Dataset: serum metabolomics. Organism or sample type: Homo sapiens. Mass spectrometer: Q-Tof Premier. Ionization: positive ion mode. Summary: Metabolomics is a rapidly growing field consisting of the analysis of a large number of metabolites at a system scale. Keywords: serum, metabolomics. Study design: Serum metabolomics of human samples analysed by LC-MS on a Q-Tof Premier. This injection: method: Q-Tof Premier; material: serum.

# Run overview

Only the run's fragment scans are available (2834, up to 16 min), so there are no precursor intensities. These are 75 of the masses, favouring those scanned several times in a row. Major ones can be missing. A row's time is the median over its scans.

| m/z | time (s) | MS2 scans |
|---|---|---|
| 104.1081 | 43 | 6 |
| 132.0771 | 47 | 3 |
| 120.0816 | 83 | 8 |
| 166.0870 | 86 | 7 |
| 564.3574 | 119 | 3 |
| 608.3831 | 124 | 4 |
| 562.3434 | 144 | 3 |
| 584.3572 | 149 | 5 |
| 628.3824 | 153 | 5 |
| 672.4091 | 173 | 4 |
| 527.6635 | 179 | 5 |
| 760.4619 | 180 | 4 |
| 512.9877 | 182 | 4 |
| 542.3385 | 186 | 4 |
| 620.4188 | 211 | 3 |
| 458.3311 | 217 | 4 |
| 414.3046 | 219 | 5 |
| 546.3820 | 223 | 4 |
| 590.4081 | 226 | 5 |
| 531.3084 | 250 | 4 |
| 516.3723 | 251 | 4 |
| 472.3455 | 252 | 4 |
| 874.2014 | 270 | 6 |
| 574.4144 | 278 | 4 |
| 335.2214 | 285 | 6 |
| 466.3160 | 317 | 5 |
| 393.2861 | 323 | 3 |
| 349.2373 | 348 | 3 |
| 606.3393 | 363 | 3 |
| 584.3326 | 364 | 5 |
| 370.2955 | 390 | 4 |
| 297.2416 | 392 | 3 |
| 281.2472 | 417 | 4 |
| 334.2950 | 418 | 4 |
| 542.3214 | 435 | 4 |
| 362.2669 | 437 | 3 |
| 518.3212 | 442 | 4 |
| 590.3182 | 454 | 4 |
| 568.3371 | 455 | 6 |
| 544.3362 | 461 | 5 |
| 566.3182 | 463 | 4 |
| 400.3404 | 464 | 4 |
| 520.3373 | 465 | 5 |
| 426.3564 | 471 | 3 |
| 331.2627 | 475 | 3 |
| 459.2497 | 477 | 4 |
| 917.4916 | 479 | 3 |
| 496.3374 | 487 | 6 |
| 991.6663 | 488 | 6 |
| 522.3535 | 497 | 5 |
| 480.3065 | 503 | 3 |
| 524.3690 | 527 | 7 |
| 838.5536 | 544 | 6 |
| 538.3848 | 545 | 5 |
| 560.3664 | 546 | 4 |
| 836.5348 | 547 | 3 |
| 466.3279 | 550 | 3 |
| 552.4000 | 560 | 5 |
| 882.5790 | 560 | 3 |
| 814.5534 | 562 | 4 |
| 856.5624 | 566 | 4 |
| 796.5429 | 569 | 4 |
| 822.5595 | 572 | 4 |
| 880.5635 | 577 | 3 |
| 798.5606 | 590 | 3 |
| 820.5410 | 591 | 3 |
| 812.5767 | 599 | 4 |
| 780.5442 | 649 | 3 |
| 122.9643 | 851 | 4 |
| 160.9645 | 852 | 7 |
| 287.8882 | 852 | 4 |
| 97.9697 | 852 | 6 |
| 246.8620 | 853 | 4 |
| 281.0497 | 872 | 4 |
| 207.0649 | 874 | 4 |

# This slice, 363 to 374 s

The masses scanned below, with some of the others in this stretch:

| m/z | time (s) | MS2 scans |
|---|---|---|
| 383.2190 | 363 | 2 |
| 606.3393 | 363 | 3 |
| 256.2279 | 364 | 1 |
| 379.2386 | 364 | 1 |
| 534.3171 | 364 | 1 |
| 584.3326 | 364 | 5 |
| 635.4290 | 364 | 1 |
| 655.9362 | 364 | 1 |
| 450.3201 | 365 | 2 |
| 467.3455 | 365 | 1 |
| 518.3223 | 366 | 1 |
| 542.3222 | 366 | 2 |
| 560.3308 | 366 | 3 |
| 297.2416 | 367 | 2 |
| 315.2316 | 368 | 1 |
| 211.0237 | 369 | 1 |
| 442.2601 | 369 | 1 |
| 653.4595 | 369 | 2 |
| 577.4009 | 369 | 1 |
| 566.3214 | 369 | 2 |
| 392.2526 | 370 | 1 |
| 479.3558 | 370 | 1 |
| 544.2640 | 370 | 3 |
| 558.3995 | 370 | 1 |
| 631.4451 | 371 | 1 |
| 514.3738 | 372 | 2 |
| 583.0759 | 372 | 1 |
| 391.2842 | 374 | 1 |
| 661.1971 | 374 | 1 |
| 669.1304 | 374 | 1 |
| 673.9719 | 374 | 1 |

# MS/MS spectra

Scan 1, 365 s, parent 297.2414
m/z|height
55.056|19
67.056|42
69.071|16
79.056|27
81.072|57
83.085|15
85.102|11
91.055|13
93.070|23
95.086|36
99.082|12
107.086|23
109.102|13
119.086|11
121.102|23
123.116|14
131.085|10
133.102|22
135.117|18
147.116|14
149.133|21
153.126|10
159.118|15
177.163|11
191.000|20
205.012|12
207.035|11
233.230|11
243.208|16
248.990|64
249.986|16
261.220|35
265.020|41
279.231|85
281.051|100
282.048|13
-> Tentative composition C18H33O3+. (p = 0.86).
Fragment ions: m/z 55.056 C4H7+; m/z 69.071 C5H9+; m/z 79.056 C6H7+; m/z 83.085 C6H11+; m/z 85.102 C6H13+; m/z 91.055 C7H7+; m/z 93.070 C7H9+; m/z 95.086 C7H11+; m/z 107.086 C8H11+; m/z 109.102 C8H13+; m/z 119.086 C9H11+; m/z 121.102 C9H13+; m/z 123.116 C9H15+; m/z 131.085 C10H11+; m/z 133.102 C10H13+; m/z 135.117 C10H15+; m/z 147.116 C11H15+; m/z 149.133 C11H17+; m/z 159.118 C12H15+; m/z 177.163 C13H21+; m/z 261.220 C18H29O+ loss of 2 H2O; m/z 279.231 C18H31O2+ loss of H2O

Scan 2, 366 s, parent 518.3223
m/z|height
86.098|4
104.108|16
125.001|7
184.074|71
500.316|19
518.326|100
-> Lipid: LPC 18:3 (C26H48NO7P, [M+H]+). The chain is known only by its carbons and double bonds.
Fragment ions: m/z 86.098 C5H12N+; m/z 104.108 C5H14NO+; m/z 125.001 C2H6O4P+; m/z 184.074 C5H15NO4P+; m/z 500.316 C26H47NO6P+ loss of H2O; m/z 518.326 C26H49NO7P+ precursor

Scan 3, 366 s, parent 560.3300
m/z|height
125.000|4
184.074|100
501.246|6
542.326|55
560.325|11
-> Losses from the precursor: H2O to 542.326. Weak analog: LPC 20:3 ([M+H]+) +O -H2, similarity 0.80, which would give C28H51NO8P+.

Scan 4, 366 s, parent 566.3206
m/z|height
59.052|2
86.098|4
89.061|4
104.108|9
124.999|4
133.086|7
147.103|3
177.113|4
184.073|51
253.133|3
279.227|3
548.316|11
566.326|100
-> Losses from the precursor: H2O to 548.316. Small ions: 104.108 C5H14NO+, 89.061 C4H9O2+, 86.098 C5H12N+. Often a marker: 104.108 (choline); isomers are possible.

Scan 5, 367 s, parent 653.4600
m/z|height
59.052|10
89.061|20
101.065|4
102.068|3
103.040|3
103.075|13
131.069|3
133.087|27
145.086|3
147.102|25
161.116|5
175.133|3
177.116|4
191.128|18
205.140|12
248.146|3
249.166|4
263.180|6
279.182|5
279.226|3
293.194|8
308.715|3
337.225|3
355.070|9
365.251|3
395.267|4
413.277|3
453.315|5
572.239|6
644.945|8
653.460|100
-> Small ions: 103.040 C4H7O3+, 89.061 C4H9O2+. Often a marker: 89.061 (polyethylene glycol unit); isomers are possible.

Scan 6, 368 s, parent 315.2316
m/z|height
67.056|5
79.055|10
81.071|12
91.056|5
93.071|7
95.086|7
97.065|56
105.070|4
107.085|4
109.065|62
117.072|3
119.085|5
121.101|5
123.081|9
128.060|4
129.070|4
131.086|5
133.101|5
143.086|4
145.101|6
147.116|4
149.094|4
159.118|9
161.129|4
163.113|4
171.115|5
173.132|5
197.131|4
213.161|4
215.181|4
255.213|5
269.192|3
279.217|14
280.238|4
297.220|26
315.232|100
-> Tentatively progesterone, CC(=O)C1CCC2C3CCC4=CC(=O)CCC4(C)C3CCC12C (C21H30O2, [M+H]+). (p = 0.53). Likely class: Steroids and steroid derivatives.
Candidates for C21H30O2 [M+H]+, with the chance of each: 0.53 progesterone, CC(=O)C1CCC2C3CCC4=CC(=O)CCC4(C)C3CCC12C; 0.16 CC(=O)C1CCC2C1CCC1(C)C2CCC2=CC(=O)CCC21C; 0.06 CC(=O)C1CCC2C3CCC4=CC(=O)CCC4C3(C)CCC12C; 0.04 CC(=O)C1CCC2C3CCC4=CCC(=O)CC4(C)C3CCC12C; 0.21 other
Fragment ions: m/z 79.055 C6H7+; m/z 81.071 C6H9+; m/z 91.056 C7H7+; m/z 93.071 C7H9+; m/z 95.086 C7H11+; m/z 97.065 C6H9O+; m/z 105.070 C8H9+; m/z 107.085 C8H11+; m/z 109.065 C7H9O+; m/z 119.085 C9H11+; m/z 121.101 C9H13+; m/z 123.081 C8H11O+; m/z 129.070 C10H9+; m/z 131.086 C10H11+; m/z 133.101 C10H13+; m/z 143.086 C11H11+; m/z 145.101 C11H13+; m/z 159.118 C12H15+; m/z 163.113 C11H15O+; m/z 173.132 C13H17+; m/z 215.181 C16H23+; m/z 255.213 C19H27+ loss of C2H4O2; m/z 269.192 C19H25O+ loss of C2H6O; m/z 315.232 C21H31O2+ precursor

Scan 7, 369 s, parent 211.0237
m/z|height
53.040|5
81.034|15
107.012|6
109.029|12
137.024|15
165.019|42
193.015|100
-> Ion C9H7O6+, likely [M+H]+ of C9H6O6; structure open. (p = 1.00).
Fragment ions: m/z 81.034 C5H5O+; m/z 109.029 C6H5O2+; m/z 137.024 C7H5O3+ loss of C2H2O3; m/z 165.019 C8H5O4+ loss of CH2O2; m/z 193.015 C9H5O5+ loss of H2O

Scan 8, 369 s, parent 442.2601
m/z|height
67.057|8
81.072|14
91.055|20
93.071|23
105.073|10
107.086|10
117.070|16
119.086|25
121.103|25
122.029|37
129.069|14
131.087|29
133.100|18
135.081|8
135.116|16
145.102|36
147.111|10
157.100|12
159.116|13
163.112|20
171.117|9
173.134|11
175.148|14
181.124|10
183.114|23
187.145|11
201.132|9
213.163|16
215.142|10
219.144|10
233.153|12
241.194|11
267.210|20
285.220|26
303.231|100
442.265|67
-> Ion C23H40NO5S+, likely [M+H]+ of C23H39NO5S; structure open. (p = 0.74).
Candidates for C23H39NO5S [M+H]+, with the chance of each: 0.14 CCCCCC=CCC(O)C(CC=CCC=CCCCC(=O)O)SCC(N)C(=O)O (in silico); 0.13 Leukotriene E3, CCCCCCCCC=CC=CC=CC(SCC(N)C(=O)O)C(O)CCCC(=O)O; 0.73 other
Fragment ions: m/z 91.055 C7H7+; m/z 93.071 C7H9+; m/z 105.073 C5H13S+; m/z 107.086 C8H11+; m/z 117.070 C9H9+; m/z 119.086 C9H11+; m/z 121.103 C9H13+; m/z 122.029 C3H8NO2S+; m/z 129.069 C10H9+; m/z 131.087 C10H11+; m/z 135.081 C9H11O+; m/z 145.102 C11H13+; m/z 163.112 C11H15O+; m/z 171.117 C13H15+; m/z 173.134 C13H17+; m/z 175.148 C13H19+; m/z 181.124 C11H17O2+; m/z 201.132 C11H21OS+; m/z 241.194 C18H25+; m/z 267.210 C20H27+; m/z 285.220 C20H29O+; m/z 303.231 C20H31O2+; m/z 442.265 C23H40NO5S+ precursor

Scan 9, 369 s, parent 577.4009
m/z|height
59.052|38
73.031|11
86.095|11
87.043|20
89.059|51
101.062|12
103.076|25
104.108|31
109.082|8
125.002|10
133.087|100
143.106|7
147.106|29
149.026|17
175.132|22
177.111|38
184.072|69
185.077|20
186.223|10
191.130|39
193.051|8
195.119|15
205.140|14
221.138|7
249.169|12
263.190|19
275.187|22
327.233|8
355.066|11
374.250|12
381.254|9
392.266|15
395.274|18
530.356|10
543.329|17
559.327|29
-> Small ions: 104.108 C5H14NO+, 89.059 C4H9O2+. Often a marker: 104.108 (choline), 89.059 (polyethylene glycol unit); isomers are possible.

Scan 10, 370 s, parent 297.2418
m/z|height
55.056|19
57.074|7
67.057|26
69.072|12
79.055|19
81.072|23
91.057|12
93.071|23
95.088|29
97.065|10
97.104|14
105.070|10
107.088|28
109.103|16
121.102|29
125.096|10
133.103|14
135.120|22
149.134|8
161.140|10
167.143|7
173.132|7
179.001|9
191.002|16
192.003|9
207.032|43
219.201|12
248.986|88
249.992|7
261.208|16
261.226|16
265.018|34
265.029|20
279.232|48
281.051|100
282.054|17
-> Tentative composition C18H33O3+. Some main peaks are unassigned, so the spectrum may be mixed.

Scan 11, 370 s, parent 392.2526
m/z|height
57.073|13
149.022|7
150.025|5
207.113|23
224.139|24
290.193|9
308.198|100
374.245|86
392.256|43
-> Ion C21H34N3O4+, likely [M+H]+ of C21H33N3O4; structure open. (p = 0.95). Likely class: Benzene and substituted derivatives.
Candidates for C21H33N3O4 [M+H]+, with the chance of each: 0.04 CC(C)(C)C(=O)Nc1cc(NC(=O)C(C)(C)C)c(O)c(NC(=O)C(C)(C)C)c1 (in silico); 0.04 CC(C)CC(=O)Nc1cc(NC(=O)CC(C)C)c(O)c(NC(=O)CC(C)C)c1 (in silico); 0.03 CCCCC(=O)Nc1cc(NC(=O)CCCC)c(O)c(NC(=O)CCCC)c1 (in silico); 0.89 other
Fragment ions: m/z 207.113 C11H15N2O2+; m/z 224.139 C11H18N3O2+; m/z 308.198 C16H26N3O3+ loss of C5H8O; m/z 374.245 C21H32N3O3+ loss of H2O; m/z 392.256 C21H34N3O4+ precursor

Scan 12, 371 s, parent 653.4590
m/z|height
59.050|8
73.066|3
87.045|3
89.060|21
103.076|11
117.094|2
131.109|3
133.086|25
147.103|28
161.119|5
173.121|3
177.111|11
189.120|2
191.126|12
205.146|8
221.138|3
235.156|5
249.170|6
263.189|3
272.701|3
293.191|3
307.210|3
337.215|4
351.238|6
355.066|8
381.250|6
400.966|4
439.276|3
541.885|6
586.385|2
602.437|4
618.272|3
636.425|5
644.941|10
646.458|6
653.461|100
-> Small ions: 89.060 C4H9O2+, 87.045 C4H7O2+, 73.066 C4H9O+, 59.050 C3H7O+. Often a marker: 89.060 (polyethylene glycol unit); isomers are possible.

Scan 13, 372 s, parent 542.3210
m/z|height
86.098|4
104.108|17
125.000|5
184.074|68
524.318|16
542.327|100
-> Level 3: LPC 20:5 | C28H48NO7P | [M+H]+. The chain is known only by its carbons and double bonds.
Fragment ions: m/z 104.108 C5H14NO+; m/z 125.000 C2H6O4P+; m/z 184.074 C5H15NO4P+; m/z 524.318 C28H47NO6P+ loss of H2O; m/z 542.327 C28H49NO7P+ precursor

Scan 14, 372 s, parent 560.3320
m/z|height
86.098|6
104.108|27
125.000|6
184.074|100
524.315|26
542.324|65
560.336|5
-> Tentative composition C28H51NO8P+. Another ion of the same compound would help confirm this. (p = 0.84).
Fragment ions: m/z 86.098 C5H12N+; m/z 104.108 C5H14NO+; m/z 125.000 C2H6O4P+; m/z 184.074 C5H15NO4P+; m/z 524.315 C28H47NO6P+ loss of 2 H2O; m/z 542.324 C28H49NO7P+ loss of H2O; m/z 560.336 C28H51NO8P+ precursor

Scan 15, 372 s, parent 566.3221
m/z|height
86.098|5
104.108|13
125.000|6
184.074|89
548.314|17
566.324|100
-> Tentative composition C30H49NO7P+. (p = 0.51).
Fragment ions: m/z 86.098 C5H12N+; m/z 104.108 C5H14NO+; m/z 125.000 C2H6O4P+; m/z 184.074 C5H15NO4P+; m/z 548.314 C30H47NO6P+ loss of H2O; m/z 566.324 C30H49NO7P+ precursor

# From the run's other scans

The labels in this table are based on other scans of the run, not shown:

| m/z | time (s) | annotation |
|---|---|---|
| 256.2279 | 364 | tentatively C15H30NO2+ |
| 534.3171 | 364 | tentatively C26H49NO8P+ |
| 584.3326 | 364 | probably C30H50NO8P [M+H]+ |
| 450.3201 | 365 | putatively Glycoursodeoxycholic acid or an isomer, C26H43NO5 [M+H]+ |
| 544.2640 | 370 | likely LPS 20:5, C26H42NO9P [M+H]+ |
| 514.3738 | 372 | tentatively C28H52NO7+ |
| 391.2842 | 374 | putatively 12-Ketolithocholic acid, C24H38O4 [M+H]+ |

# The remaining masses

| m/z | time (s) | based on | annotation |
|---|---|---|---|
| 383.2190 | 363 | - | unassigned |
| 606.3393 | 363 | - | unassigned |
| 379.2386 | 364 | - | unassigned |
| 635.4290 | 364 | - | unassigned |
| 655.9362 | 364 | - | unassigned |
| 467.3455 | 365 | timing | probably [M+NH4]+ of the molecule that gives 450.3201 (putatively Glycoursodeoxycholic acid or an isomer) |
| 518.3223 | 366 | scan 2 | LPC 18:3, C26H48NO7P [M+H]+ |
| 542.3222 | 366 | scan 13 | LPC 20:5, C28H48NO7P [M+H]+ |
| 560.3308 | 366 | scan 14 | tentatively C28H51NO8P+ |
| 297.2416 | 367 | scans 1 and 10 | tentatively C18H33O3+ |
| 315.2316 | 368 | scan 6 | tentatively progesterone, C21H30O2 [M+H]+ |
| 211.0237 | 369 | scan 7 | probably C9H6O6 [M+H]+ |
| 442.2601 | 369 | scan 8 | probably C23H39NO5S [M+H]+ |
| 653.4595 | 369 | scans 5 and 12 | unassigned |
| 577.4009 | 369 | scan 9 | unassigned |
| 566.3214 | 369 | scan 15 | tentatively C30H49NO7P+ |
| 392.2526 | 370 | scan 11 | probably C21H33N3O4 [M+H]+ |
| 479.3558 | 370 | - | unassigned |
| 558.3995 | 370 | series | probably a PEG-type polymer or detergent, in a series with steps of C2H4O |
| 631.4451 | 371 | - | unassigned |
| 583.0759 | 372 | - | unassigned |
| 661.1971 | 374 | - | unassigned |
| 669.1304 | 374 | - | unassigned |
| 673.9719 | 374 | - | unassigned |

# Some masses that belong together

- At 365 s, 2 masses probably come from one molecule, putatively Glycoursodeoxycholic acid or an isomer (C26H43NO5): 450.3201 [M+H]+ and 467.3455 [M+NH4]+.